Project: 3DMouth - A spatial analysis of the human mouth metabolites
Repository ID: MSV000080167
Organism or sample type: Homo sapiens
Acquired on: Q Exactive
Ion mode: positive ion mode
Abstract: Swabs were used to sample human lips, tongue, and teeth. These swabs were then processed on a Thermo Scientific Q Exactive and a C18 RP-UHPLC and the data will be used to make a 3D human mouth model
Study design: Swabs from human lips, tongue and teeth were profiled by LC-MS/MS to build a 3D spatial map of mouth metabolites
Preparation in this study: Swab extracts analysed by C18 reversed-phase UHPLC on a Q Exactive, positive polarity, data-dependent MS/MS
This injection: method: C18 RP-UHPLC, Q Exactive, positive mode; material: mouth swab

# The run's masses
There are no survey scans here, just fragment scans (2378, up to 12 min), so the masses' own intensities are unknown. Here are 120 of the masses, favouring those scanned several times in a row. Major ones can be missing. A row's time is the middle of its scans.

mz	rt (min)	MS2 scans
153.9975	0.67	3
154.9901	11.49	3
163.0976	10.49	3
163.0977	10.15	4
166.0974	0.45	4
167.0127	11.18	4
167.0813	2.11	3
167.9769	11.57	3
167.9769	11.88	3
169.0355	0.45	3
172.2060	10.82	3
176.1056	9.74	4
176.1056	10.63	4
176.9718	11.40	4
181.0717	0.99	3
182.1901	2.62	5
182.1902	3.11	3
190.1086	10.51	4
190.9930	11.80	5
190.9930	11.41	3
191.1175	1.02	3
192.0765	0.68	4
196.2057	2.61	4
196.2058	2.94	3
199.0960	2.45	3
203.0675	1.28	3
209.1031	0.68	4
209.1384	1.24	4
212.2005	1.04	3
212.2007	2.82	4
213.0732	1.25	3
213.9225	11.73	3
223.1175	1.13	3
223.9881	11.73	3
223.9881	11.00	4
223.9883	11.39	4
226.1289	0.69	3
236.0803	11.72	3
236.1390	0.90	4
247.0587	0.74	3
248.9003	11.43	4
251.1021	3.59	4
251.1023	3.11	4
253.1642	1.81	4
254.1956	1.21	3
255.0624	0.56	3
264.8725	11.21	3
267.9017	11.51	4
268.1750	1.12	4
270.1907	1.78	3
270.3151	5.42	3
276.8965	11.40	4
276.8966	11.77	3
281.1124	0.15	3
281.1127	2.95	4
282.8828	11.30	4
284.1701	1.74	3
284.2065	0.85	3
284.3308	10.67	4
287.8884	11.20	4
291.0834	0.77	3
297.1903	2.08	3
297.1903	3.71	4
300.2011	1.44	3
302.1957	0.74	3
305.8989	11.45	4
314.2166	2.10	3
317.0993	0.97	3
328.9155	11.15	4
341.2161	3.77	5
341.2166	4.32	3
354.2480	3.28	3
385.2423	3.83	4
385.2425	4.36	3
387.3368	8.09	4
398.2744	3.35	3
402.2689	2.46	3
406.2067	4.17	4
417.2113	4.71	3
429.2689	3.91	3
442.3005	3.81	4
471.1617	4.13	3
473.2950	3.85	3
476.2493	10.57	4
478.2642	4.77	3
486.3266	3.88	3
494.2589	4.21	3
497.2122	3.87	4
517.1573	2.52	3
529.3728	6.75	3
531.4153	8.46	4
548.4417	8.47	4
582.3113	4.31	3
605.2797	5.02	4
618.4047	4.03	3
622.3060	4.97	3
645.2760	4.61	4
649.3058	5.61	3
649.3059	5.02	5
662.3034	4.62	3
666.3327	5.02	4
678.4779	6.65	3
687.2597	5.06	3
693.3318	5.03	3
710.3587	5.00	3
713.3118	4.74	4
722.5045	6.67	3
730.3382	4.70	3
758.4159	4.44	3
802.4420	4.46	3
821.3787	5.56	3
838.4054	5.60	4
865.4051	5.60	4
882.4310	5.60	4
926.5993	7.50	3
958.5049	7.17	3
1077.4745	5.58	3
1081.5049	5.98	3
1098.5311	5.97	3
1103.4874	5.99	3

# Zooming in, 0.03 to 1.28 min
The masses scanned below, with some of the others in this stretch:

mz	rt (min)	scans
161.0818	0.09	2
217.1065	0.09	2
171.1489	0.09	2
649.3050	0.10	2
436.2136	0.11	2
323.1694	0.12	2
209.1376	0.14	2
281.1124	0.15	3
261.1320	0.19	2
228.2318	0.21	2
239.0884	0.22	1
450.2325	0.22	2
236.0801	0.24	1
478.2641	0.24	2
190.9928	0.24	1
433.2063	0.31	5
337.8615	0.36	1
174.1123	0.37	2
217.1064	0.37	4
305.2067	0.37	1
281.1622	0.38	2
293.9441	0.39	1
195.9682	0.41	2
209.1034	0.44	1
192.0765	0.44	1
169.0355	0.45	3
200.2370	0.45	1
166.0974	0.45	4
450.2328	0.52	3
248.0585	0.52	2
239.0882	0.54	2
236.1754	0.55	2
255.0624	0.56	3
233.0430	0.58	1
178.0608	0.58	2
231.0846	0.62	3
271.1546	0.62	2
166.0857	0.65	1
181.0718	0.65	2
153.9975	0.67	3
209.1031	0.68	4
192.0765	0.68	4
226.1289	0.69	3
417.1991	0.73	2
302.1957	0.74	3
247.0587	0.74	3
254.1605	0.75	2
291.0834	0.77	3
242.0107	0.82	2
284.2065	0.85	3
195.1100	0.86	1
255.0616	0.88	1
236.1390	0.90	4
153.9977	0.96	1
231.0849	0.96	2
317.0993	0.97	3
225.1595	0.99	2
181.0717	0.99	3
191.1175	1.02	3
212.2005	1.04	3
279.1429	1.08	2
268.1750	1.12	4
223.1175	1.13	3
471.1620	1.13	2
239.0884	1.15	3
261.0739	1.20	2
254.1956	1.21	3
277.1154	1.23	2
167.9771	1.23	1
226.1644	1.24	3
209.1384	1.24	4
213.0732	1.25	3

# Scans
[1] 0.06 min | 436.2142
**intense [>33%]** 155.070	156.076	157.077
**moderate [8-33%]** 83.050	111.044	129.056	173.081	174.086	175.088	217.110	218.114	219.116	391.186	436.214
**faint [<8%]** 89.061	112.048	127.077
Reads as magnesium adduct ion (MgC16H34N3O9+).

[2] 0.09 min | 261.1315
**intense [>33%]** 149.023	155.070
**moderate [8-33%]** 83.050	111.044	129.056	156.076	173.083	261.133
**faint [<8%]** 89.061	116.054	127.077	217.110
Reads as magnesium adduct ion (MgC12H19N3O2+).

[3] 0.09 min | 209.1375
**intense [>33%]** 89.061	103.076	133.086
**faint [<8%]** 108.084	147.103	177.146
Likely COCCOCCOCCOCCO (C9H20O5, [M+H]+). Class: Organooxygen compounds.
Assigned peaks:
- 147.103 = C7H15O3+ (C2H6O2 lost)
- 103.076 = C5H11O2+ (C4H10O3 lost)
- 89.061 = C4H9O2+ (C5H12O3 lost)
Chance of each structure for C9H20O5 [M+H]+:
- 0.71 COCCOCCOCCOCCO
- 0.29 none of these

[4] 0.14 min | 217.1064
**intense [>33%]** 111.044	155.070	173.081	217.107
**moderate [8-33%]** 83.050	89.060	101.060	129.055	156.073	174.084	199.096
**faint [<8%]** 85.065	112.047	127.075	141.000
[M+H]+ of C10H16O5; best candidate, uncertain: Lactone G (AA-DEG), O=C1CCCCC(=O)OCCOCCO1.
Assigned peaks:
- 217.107 = C10H17O5+ (precursor)
- 199.096 = C10H15O4+ (H2O lost)
- 173.081 = C8H13O4+ (C2H4O lost)
- 129.055 = C6H9O3+ (C4H8O2 lost)
- 127.075 = C7H11O2+ (C3H6O3 lost)
- 111.044 = C6H7O2+ (C4H10O3 lost)
- 101.060 = C5H9O2+ (C5H8O3 lost)
- 89.060 = C4H9O2+ (C6H8O3 lost)
- 83.050 = C5H7O+ (C5H10O4 lost)
Chance of each structure for C10H16O5 [M+H]+:
- 0.63 Lactone G (AA-DEG), O=C1CCCCC(=O)OCCOCCO1
- 0.37 none of these

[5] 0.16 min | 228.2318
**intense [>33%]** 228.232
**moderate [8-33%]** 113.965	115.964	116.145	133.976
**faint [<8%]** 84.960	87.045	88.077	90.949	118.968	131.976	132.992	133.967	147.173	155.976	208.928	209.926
Best ion formula, uncertain: C14H30NO+.

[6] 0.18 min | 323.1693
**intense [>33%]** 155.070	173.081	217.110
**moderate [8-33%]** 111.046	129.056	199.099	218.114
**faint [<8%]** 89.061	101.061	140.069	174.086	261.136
Composition C14H27O8+; not identified further.
Assigned peaks:
- 261.136 = C12H21O6+ (C2H6O2 lost)
- 173.081 = C8H13O4+ (C6H14O4 lost)
- 129.056 = C6H9O3+ (C8H18O5 lost)
- 111.046 = C6H7O2+
- 101.061 = C5H9O2+

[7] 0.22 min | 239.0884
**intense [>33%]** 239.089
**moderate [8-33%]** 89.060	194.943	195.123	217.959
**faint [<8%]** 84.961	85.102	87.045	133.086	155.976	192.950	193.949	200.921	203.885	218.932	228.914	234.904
Composition C10H16NaO5+; not identified further. Another ion of the same compound would help confirm this.

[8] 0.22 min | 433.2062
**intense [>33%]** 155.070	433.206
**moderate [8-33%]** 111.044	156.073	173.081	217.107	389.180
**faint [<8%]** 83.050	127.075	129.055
[M+H]+ of C20H32O10; best candidate, uncertain: 1,4,7,14,17,20-hexaoxacyclohexacosane-8,13,21,26-tetrone, O=C1CCCCC(=O)OCCOCCOC(=O)CCCCC(=O)OCCOCCO1. Class: Carboxylic acids and derivatives.
Assigned peaks:
- 433.206 = C20H33O10+ (precursor)
- 389.180 = C18H29O9+ (C2H4O lost)
- 217.107 = C10H17O5+
- 173.081 = C8H13O4+
- 129.055 = C6H9O3+
- 127.075 = C7H11O2+
- 111.044 = C6H7O2+
- 83.050 = C5H7O+
Chance of each structure for C20H32O10 [M+H]+:
- 0.67 1,4,7,14,17,20-hexaoxacyclohexacosane-8,13,21,26-tetrone, O=C1CCCCC(=O)OCCOCCOC(=O)CCCCC(=O)OCCOCCO1
- 0.33 none of these

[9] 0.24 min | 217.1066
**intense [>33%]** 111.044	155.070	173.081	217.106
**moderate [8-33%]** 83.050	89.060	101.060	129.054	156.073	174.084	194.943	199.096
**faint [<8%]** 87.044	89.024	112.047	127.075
[M+H]+ of C10H16O5; best candidate, uncertain: Lactone G (AA-DEG), O=C1CCCCC(=O)OCCOCCO1.
Assigned peaks:
- 217.106 = C10H17O5+ (precursor)
- 199.096 = C10H15O4+ (H2O lost)
- 173.081 = C8H13O4+ (C2H4O lost)
- 129.054 = C6H9O3+ (C4H8O2 lost)
- 127.075 = C7H11O2+ (C3H6O3 lost)
- 111.044 = C6H7O2+ (C4H10O3 lost)
- 101.060 = C5H9O2+ (C5H8O3 lost)
- 89.060 = C4H9O2+ (C6H8O3 lost)
- 83.050 = C5H7O+ (C5H10O4 lost)
Chance of each structure for C10H16O5 [M+H]+:
- 0.63 Lactone G (AA-DEG), O=C1CCCCC(=O)OCCOCCO1
- 0.37 none of these

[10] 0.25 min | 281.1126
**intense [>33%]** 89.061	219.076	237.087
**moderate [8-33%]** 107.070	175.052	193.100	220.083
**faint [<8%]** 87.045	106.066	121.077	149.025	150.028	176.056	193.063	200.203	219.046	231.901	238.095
Best ion formula, uncertain: C13H17N2O5+. This scan alone may not settle the call.
Assigned peaks:
- 237.087 = C11H13N2O4+ (C2H4O lost)
- 219.076 = C11H11N2O3+ (C2H6O2 lost)
- 193.100 = C10H13N2O2+ (C3H4O3 lost)
- 193.063 = C9H9N2O3+ (C4H8O2 lost)
- 175.052 = C9H7N2O2+ (C4H10O3 lost)
- 149.025 = C8H5O3+ (C5H12N2O2 lost)
- 107.070 = C4H11O3+ (C9H6N2O2 lost)
- 89.061 = C4H9O2+ (C9H8N2O3 lost)
- 87.045 = C4H7O2+ (C9H10N2O3 lost)
Chance of each structure for C13H18N2O6 [M+H-H2O]+:
- 0.18 Cc1ccc(NC(=O)OCCO)cc1NC(=O)OCCO
- 0.82 none of these

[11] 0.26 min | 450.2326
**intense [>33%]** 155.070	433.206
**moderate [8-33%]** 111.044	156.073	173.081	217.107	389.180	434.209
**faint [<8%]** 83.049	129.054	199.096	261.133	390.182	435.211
Likely 1,4,7,14,17,20-hexaoxacyclohexacosane-8,13,21,26-tetrone, O=C1CCCCC(=O)OCCOCCOC(=O)CCCCC(=O)OCCOCCO1 (C20H32O10, [M+NH4]+). Class: Carboxylic acids and derivatives.
Assigned peaks:
- 433.206 = C20H33O10+ (NH3 lost)
- 389.180 = C18H29O9+ (C2H7NO lost)
- 217.107 = C10H17O5+
- 173.081 = C8H13O4+
- 111.044 = C6H7O2+
Chance of each structure for C20H32O10 [M+NH4]+:
- 0.74 1,4,7,14,17,20-hexaoxacyclohexacosane-8,13,21,26-tetrone, O=C1CCCCC(=O)OCCOCCOC(=O)CCCCC(=O)OCCOCCO1
- 0.26 none of these

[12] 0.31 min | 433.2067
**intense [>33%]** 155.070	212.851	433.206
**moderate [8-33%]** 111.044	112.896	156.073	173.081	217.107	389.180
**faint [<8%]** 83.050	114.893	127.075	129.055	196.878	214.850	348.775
Tentatively 1,4,7,14,17,20-hexaoxacyclohexacosane-8,13,21,26-tetrone, O=C1CCCCC(=O)OCCOCCOC(=O)CCCCC(=O)OCCOCCO1 or a related isomer (C20H32O10, [M+H]+). Class: Carboxylic acids and derivatives.
Assigned peaks:
- 433.206 = C20H33O10+ (precursor)
- 389.180 = C18H29O9+ (C2H4O lost)
- 217.107 = C10H17O5+
- 173.081 = C8H13O4+
- 129.055 = C6H9O3+
- 127.075 = C7H11O2+
- 111.044 = C6H7O2+
- 83.050 = C5H7O+
Chance of each structure for C20H32O10 [M+H]+:
- 0.40 1,4,7,14,17,20-hexaoxacyclohexacosane-8,13,21,26-tetrone, O=C1CCCCC(=O)OCCOCCOC(=O)CCCCC(=O)OCCOCCO1
- 0.60 none of these

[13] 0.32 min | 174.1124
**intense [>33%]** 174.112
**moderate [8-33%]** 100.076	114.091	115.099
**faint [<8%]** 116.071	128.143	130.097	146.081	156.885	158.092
Ion C8H16NO3+, likely [M+H]+ of C8H15NO3; structure open.
Assigned peaks:
- 174.112 = C8H16NO3+ (precursor)
- 146.081 = C6H12NO3+ (C2H4 lost)
- 116.071 = C5H10NO2+ (C3H6O lost)
- 114.091 = C6H12NO+ (C2H4O2 lost)
- 100.076 = C5H10NO+ (C3H6O2 lost)
Chance of each structure for C8H15NO3 [M+H]+:
- 0.13 CC(=O)CC(C)NC(C)C(=O)O
- 0.87 none of these

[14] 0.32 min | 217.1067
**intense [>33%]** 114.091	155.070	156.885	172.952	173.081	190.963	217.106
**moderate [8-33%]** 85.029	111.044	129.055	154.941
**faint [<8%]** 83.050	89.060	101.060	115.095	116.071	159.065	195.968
Best ion formula, uncertain: C9H14N4NaO+. This scan alone may not settle the call.

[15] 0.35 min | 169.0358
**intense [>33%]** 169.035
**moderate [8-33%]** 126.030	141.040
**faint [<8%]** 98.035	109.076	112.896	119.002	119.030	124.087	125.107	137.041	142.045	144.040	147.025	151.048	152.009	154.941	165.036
[M+H]+ of C5H4N4O3; best candidate, uncertain: Uric acid, O=c1[nH]c(=O)c2[nH]c(O)nc2[nH]1. This scan alone may not settle the call.
Assigned peaks:
- 169.035 = C5H5N4O3+ (precursor)
- 141.040 = C4H5N4O2+ (CO lost)
- 126.030 = C4H4N3O2+ (HNCO lost)
- 98.035 = C3H4N3O+ (C2HNO2 lost)
Chance of each structure for C5H4N4O3 [M+H]+:
- 0.57 Uric acid, O=c1[nH]c(=O)c2[nH]c(O)nc2[nH]1
- 0.04 7-hydroxy-3H-purine-2,6-dione, O=c1[nH]c(=O)c2c(ncn2O)[nH]1
- 0.39 none of these

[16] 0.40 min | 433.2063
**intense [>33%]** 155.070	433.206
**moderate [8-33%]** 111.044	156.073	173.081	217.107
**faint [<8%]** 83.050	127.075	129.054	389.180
[M+H]+ of C20H32O10; best candidate, uncertain: 1,4,7,14,17,20-hexaoxacyclohexacosane-8,13,21,26-tetrone, O=C1CCCCC(=O)OCCOCCOC(=O)CCCCC(=O)OCCOCCO1.
Assigned peaks:
- 433.206 = C20H33O10+ (precursor)
- 389.180 = C18H29O9+ (C2H4O lost)
- 217.107 = C10H17O5+
- 173.081 = C8H13O4+
- 129.054 = C6H9O3+
- 127.075 = C7H11O2+
- 111.044 = C6H7O2+
- 83.050 = C5H7O+
Chance of each structure for C20H32O10 [M+H]+:
- 0.67 1,4,7,14,17,20-hexaoxacyclohexacosane-8,13,21,26-tetrone, O=C1CCCCC(=O)OCCOCCOC(=O)CCCCC(=O)OCCOCCO1
- 0.33 none of these

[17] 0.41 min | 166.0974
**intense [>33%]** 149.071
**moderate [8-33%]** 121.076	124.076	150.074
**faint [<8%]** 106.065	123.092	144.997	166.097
Ion C8H12N3O+, likely [M+H]+ of C8H11N3O; structure open.
Assigned peaks:
- 166.097 = C8H12N3O+ (precursor)
- 149.071 = C8H9N2O+ (NH3 lost)
- 124.076 = C7H10NO+ (CH2N2 lost)
- 121.076 = C7H9N2+ (CH3NO lost)
- 106.065 = C7H8N+ (CH4N2O lost)
Chance of each structure for C8H11N3O [M+H]+:
- 0.25 (3-amino-4-methylphenyl)urea, Cc1ccc(NC(N)=O)cc1N
- 0.11 (5-amino-2-methylphenyl)urea, Cc1ccc(N)cc1NC(N)=O
- 0.03 (3-amino-2-methylphenyl)urea, Cc1c(N)cccc1NC(N)=O
- 0.61 none of these

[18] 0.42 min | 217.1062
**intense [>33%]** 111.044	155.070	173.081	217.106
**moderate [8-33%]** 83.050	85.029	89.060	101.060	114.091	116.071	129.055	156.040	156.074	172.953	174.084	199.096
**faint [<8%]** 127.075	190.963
[M+H]+ of C10H16O5; best candidate, uncertain: Lactone G (AA-DEG), O=C1CCCCC(=O)OCCOCCO1.
Assigned peaks:
- 217.106 = C10H17O5+ (precursor)
- 199.096 = C10H15O4+ (H2O lost)
- 173.081 = C8H13O4+ (C2H4O lost)
- 129.055 = C6H9O3+ (C4H8O2 lost)
- 127.075 = C7H11O2+ (C3H6O3 lost)
- 111.044 = C6H7O2+ (C4H10O3 lost)
- 101.060 = C5H9O2+ (C5H8O3 lost)
- 89.060 = C4H9O2+ (C6H8O3 lost)
- 85.029 = C4H5O2+ (C6H12O3 lost)
- 83.050 = C5H7O+ (C5H10O4 lost)
Chance of each structure for C10H16O5 [M+H]+:
- 0.61 Lactone G (AA-DEG), O=C1CCCCC(=O)OCCOCCO1
- 0.39 none of these

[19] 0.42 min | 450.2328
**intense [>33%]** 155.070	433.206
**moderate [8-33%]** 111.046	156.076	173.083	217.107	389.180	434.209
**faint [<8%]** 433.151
Likely 1,4,7,14,17,20-hexaoxacyclohexacosane-8,13,21,26-tetrone, O=C1CCCCC(=O)OCCOCCOC(=O)CCCCC(=O)OCCOCCO1 (C20H32O10, [M+NH4]+). Class: Carboxylic acids and derivatives.
Assigned peaks:
- 433.206 = C20H33O10+ (NH3 lost)
- 389.180 = C18H29O9+ (C2H7NO lost)
- 217.107 = C10H17O5+
- 173.083 = C8H13O4+
- 111.046 = C6H7O2+
Chance of each structure for C20H32O10 [M+NH4]+:
- 0.74 1,4,7,14,17,20-hexaoxacyclohexacosane-8,13,21,26-tetrone, O=C1CCCCC(=O)OCCOCCOC(=O)CCCCC(=O)OCCOCCO1
- 0.26 none of these

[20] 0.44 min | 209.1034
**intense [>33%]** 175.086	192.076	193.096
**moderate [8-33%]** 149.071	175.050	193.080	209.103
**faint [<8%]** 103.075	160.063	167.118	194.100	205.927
Ion C9H13N4O2+, likely [M+H]+ of C9H12N4O2; structure open. Some main peaks are unassigned, so the spectrum may be mixed.

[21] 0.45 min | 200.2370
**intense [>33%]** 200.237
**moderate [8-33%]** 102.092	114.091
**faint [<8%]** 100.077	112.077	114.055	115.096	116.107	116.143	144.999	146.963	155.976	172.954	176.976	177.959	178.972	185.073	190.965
Best ion formula, uncertain: C13H30N+.

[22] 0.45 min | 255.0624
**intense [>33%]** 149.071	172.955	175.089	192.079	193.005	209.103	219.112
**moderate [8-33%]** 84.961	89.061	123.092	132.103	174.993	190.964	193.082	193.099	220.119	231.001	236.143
Best ion formula, uncertain: C10H16KO5+. Another ion of the same compound would help confirm this. Some main peaks are unassigned, so the spectrum may be mixed.

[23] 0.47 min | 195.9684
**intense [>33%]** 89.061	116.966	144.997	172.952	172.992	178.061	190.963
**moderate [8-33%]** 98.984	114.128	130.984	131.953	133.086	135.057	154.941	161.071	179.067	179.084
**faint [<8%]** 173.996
Reads as inorganic or metal-containing ion. This scan alone may not settle the call.

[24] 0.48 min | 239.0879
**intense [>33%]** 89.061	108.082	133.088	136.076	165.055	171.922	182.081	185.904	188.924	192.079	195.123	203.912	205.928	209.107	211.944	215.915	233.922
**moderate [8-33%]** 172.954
Best ion formula, uncertain: C10H16NaO5+. Another ion of the same compound would help confirm this. Some main peaks are unassigned, so the spectrum may be mixed.

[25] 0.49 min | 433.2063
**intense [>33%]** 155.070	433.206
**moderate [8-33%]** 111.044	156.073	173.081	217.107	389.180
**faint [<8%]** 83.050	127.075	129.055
[M+H]+ of C20H32O10; best candidate, uncertain: 1,4,7,14,17,20-hexaoxacyclohexacosane-8,13,21,26-tetrone, O=C1CCCCC(=O)OCCOCCOC(=O)CCCCC(=O)OCCOCCO1. Class: Carboxylic acids and derivatives.
Assigned peaks:
- 433.206 = C20H33O10+ (precursor)
- 389.180 = C18H29O9+ (C2H4O lost)
- 217.107 = C10H17O5+
- 173.081 = C8H13O4+
- 129.055 = C6H9O3+
- 127.075 = C7H11O2+
- 111.044 = C6H7O2+
- 83.050 = C5H7O+
Chance of each structure for C20H32O10 [M+H]+:
- 0.67 1,4,7,14,17,20-hexaoxacyclohexacosane-8,13,21,26-tetrone, O=C1CCCCC(=O)OCCOCCOC(=O)CCCCC(=O)OCCOCCO1
- 0.33 none of these

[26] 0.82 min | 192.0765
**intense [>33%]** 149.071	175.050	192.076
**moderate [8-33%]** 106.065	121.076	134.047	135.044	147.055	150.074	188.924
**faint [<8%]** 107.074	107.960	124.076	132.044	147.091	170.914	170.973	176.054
Ion C9H10N3O2+, likely [M+H]+ of C9H9N3O2; structure open.
Assigned peaks:
- 192.076 = C9H10N3O2+ (precursor)
- 175.050 = C9H7N2O2+ (NH3 lost)
- 149.071 = C8H9N2O+ (HNCO lost)
- 147.055 = C8H7N2O+ (CH3NO lost)
- 135.044 = C8H7O2+ (CH3N3 lost)
- 124.076 = C7H10NO+ (C2N2O lost)
- 121.076 = C7H9N2+ (C2HNO2 lost)
- 106.065 = C7H8N+ (C2H2N2O2 lost)

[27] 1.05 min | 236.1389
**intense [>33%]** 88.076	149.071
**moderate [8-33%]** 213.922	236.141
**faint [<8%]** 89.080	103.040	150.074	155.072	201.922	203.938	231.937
Ion C12H18N3O2+, likely [M+H]+ of C12H17N3O2; structure open.
Assigned peaks:
- 236.141 = C12H18N3O2+ (precursor)
- 149.071 = C8H9N2O+ (C4H9NO lost)
- 88.076 = C4H10NO+ (C8H8N2O lost)
Chance of each structure for C12H17N3O2 [M+H]+:
- 0.23 N-(3-amino-4-methylphenyl)morpholine-4-carboxamide, Cc1ccc(NC(=O)N2CCOCC2)cc1N
- 0.05 N-(5-amino-2-methylphenyl)morpholine-4-carboxamide, Cc1ccc(N)cc1NC(=O)N1CCOCC1
- 0.72 none of these

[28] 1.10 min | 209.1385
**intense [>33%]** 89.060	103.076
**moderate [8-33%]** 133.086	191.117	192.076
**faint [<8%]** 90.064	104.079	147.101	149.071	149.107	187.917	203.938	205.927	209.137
Likely COCCOCCOCCOCCO (C9H20O5, [M+H]+). Class: Organooxygen compounds.
Assigned peaks:
- 209.137 = C9H21O5+ (precursor)
- 147.101 = C7H15O3+ (C2H6O2 lost)
- 103.076 = C5H11O2+ (C4H10O3 lost)
- 89.060 = C4H9O2+ (C5H12O3 lost)
Chance of each structure for C9H20O5 [M+H]+:
- 0.74 COCCOCCOCCOCCO
- 0.26 none of these

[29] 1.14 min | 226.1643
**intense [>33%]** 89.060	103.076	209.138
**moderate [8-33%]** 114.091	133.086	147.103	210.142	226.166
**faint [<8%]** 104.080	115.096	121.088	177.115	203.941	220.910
Appears at about the same time as scan 28, and the two masses fit one molecule, C9H20O5, as [M+H]+ there and [M+NH4]+ here. The ion is then C9H24NO5+.
Assigned peaks:
- 226.166 = C9H24NO5+ (precursor)
- 209.138 = C9H21O5+ (NH3 lost)
- 147.103 = C7H15O3+
- 103.076 = C5H11O2+
- 89.060 = C4H9O2+

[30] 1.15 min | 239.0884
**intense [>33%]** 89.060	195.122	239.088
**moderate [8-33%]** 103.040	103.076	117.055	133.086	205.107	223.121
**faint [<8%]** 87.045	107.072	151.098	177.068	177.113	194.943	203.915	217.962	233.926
Ion C10H16NaO5+, likely [M+Na]+ of C10H16O5; structure open. Class: Carboxylic acids and derivatives. Another ion of the same compound would help confirm this.
Assigned peaks:
- 239.088 = C10H16NaO5+ (precursor)
- 151.098 = C6H15O4+ (C4HNaO lost)
- 117.055 = C5H9O3+ (C5H7NaO2 lost)
- 107.072 = C4H11O3+ (C6H5NaO2 lost)
- 103.076 = C5H11O2+ (C5H5NaO3 lost)
- 103.040 = C4H7O3+ (C6H9NaO2 lost)
- 89.060 = C4H9O2+ (C6H7NaO3 lost)
- 87.045 = C4H7O2+ (C6H9NaO3 lost)

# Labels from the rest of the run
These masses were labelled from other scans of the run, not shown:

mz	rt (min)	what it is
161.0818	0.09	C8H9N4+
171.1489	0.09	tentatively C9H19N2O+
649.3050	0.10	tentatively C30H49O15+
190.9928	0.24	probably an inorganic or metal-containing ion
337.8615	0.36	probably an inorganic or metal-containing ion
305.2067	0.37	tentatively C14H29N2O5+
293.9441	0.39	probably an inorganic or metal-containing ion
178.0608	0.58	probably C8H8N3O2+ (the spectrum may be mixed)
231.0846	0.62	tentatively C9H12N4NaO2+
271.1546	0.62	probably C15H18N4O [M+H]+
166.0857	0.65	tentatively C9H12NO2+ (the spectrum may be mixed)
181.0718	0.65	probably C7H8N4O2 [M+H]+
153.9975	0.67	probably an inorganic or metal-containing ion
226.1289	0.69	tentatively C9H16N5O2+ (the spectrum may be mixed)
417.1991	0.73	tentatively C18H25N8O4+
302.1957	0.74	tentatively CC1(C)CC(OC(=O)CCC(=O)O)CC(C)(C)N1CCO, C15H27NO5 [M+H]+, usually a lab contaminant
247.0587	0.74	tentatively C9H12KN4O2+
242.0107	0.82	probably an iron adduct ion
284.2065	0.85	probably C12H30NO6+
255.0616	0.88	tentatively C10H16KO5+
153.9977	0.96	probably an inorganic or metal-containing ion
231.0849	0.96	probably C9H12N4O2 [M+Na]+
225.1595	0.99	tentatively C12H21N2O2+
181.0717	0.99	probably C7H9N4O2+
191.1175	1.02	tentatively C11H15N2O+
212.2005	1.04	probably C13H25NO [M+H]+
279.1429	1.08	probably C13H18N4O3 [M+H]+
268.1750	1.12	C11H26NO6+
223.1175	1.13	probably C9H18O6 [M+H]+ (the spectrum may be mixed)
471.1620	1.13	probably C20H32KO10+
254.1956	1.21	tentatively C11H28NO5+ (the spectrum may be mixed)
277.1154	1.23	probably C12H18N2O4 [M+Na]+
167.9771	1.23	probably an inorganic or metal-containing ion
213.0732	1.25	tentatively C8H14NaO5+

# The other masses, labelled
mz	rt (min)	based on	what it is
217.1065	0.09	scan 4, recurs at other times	tentatively Lactone G (AA-DEG), C10H16O5 [M+H]+, usually a lab contaminant (perhaps background, or a peak's tail)
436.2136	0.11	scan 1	probably a magnesium adduct ion
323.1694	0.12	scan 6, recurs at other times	C14H27O8+ (perhaps background, or a peak's tail)
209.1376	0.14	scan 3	likely COCCOCCOCCOCCO, C9H20O5 [M+H]+, usually a lab contaminant
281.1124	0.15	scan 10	tentatively C13H17N2O5+
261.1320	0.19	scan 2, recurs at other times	probably a magnesium adduct ion (perhaps background, or a peak's tail)
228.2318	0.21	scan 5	tentatively C14H30NO+
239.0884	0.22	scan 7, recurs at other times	probably C10H16NaO5+ (perhaps background, or a peak's tail)
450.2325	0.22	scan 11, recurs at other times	likely 1,4,7,14,17,20-hexaoxacyclohexacosane-8,13,21,26-tetrone, C20H32O10 [M+NH4]+, usually a lab contaminant (perhaps background, or a peak's tail)
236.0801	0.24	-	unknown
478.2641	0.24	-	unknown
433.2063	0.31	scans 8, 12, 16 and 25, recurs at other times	tentatively 1,4,7,14,17,20-hexaoxacyclohexacosane-8,13,21,26-tetrone, C20H32O10 [M+H]+, usually a lab contaminant (perhaps background, or a peak's tail)
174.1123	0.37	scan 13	probably C8H15NO3 [M+H]+
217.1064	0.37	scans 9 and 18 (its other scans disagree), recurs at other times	tentatively Lactone G (AA-DEG), C10H16O5 [M+H]+, usually a lab contaminant (perhaps background, or a peak's tail)
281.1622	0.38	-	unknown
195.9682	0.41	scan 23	probably an inorganic or metal-containing ion
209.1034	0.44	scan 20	probably C9H12N4O2 [M+H]+ (the spectrum may be mixed)
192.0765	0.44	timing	probably [M+H-NH3]+ of the molecule that gives 209.1034 (C9H12N4O2)
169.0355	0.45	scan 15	tentatively Uric acid, C5H4N4O3 [M+H]+
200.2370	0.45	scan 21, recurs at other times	tentatively C13H30N+ (perhaps background, or a peak's tail)
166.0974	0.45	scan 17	probably C8H11N3O [M+H]+
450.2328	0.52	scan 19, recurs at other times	likely 1,4,7,14,17,20-hexaoxacyclohexacosane-8,13,21,26-tetrone, C20H32O10 [M+NH4]+, usually a lab contaminant (perhaps background, or a peak's tail)
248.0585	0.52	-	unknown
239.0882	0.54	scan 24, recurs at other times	tentatively C10H16NaO5+ (the spectrum may be mixed) (perhaps background, or a peak's tail)
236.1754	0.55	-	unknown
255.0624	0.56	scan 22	tentatively C10H16KO5+ (the spectrum may be mixed)
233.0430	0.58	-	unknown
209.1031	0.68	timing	probably [M+NH4]+ of the molecule that gives 192.0765 (C9H9N3O2)
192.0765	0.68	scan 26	probably C9H9N3O2 [M+H]+
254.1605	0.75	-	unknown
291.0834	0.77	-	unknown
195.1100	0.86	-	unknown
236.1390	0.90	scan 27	probably C12H17N3O2 [M+H]+
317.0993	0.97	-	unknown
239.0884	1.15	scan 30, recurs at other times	probably C10H16O5 [M+Na]+ (perhaps background, or a peak's tail)
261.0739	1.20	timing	probably [M+K]+ of the molecule that gives 223.1175 (C9H18O6)
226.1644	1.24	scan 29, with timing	probably [M+NH4]+ of the molecule that gives 209.1384 (likely COCCOCCOCCOCCO), usually a lab contaminant
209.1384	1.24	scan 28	likely COCCOCCOCCOCCO, C9H20O5 [M+H]+, usually a lab contaminant

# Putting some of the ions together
- At 0.44 min, 2 masses probably come from one molecule, C9H12N4O2: 209.1034 [M+H]+ and 192.0765 [M+H-NH3]+.
- At 0.68 min, 2 masses probably come from one molecule, C9H9N3O2: 192.0765 [M+H]+ and 209.1031 [M+NH4]+.
- At 1.13 min, 2 masses probably come from one molecule, C9H18O6: 223.1175 [M+H]+ and 261.0739 [M+K]+.
- At 1.24 min, 2 masses probably come from one molecule, likely COCCOCCOCCOCCO (C9H20O5), usually a lab contaminant: 209.1384 [M+H]+ and 226.1644 [M+NH4]+.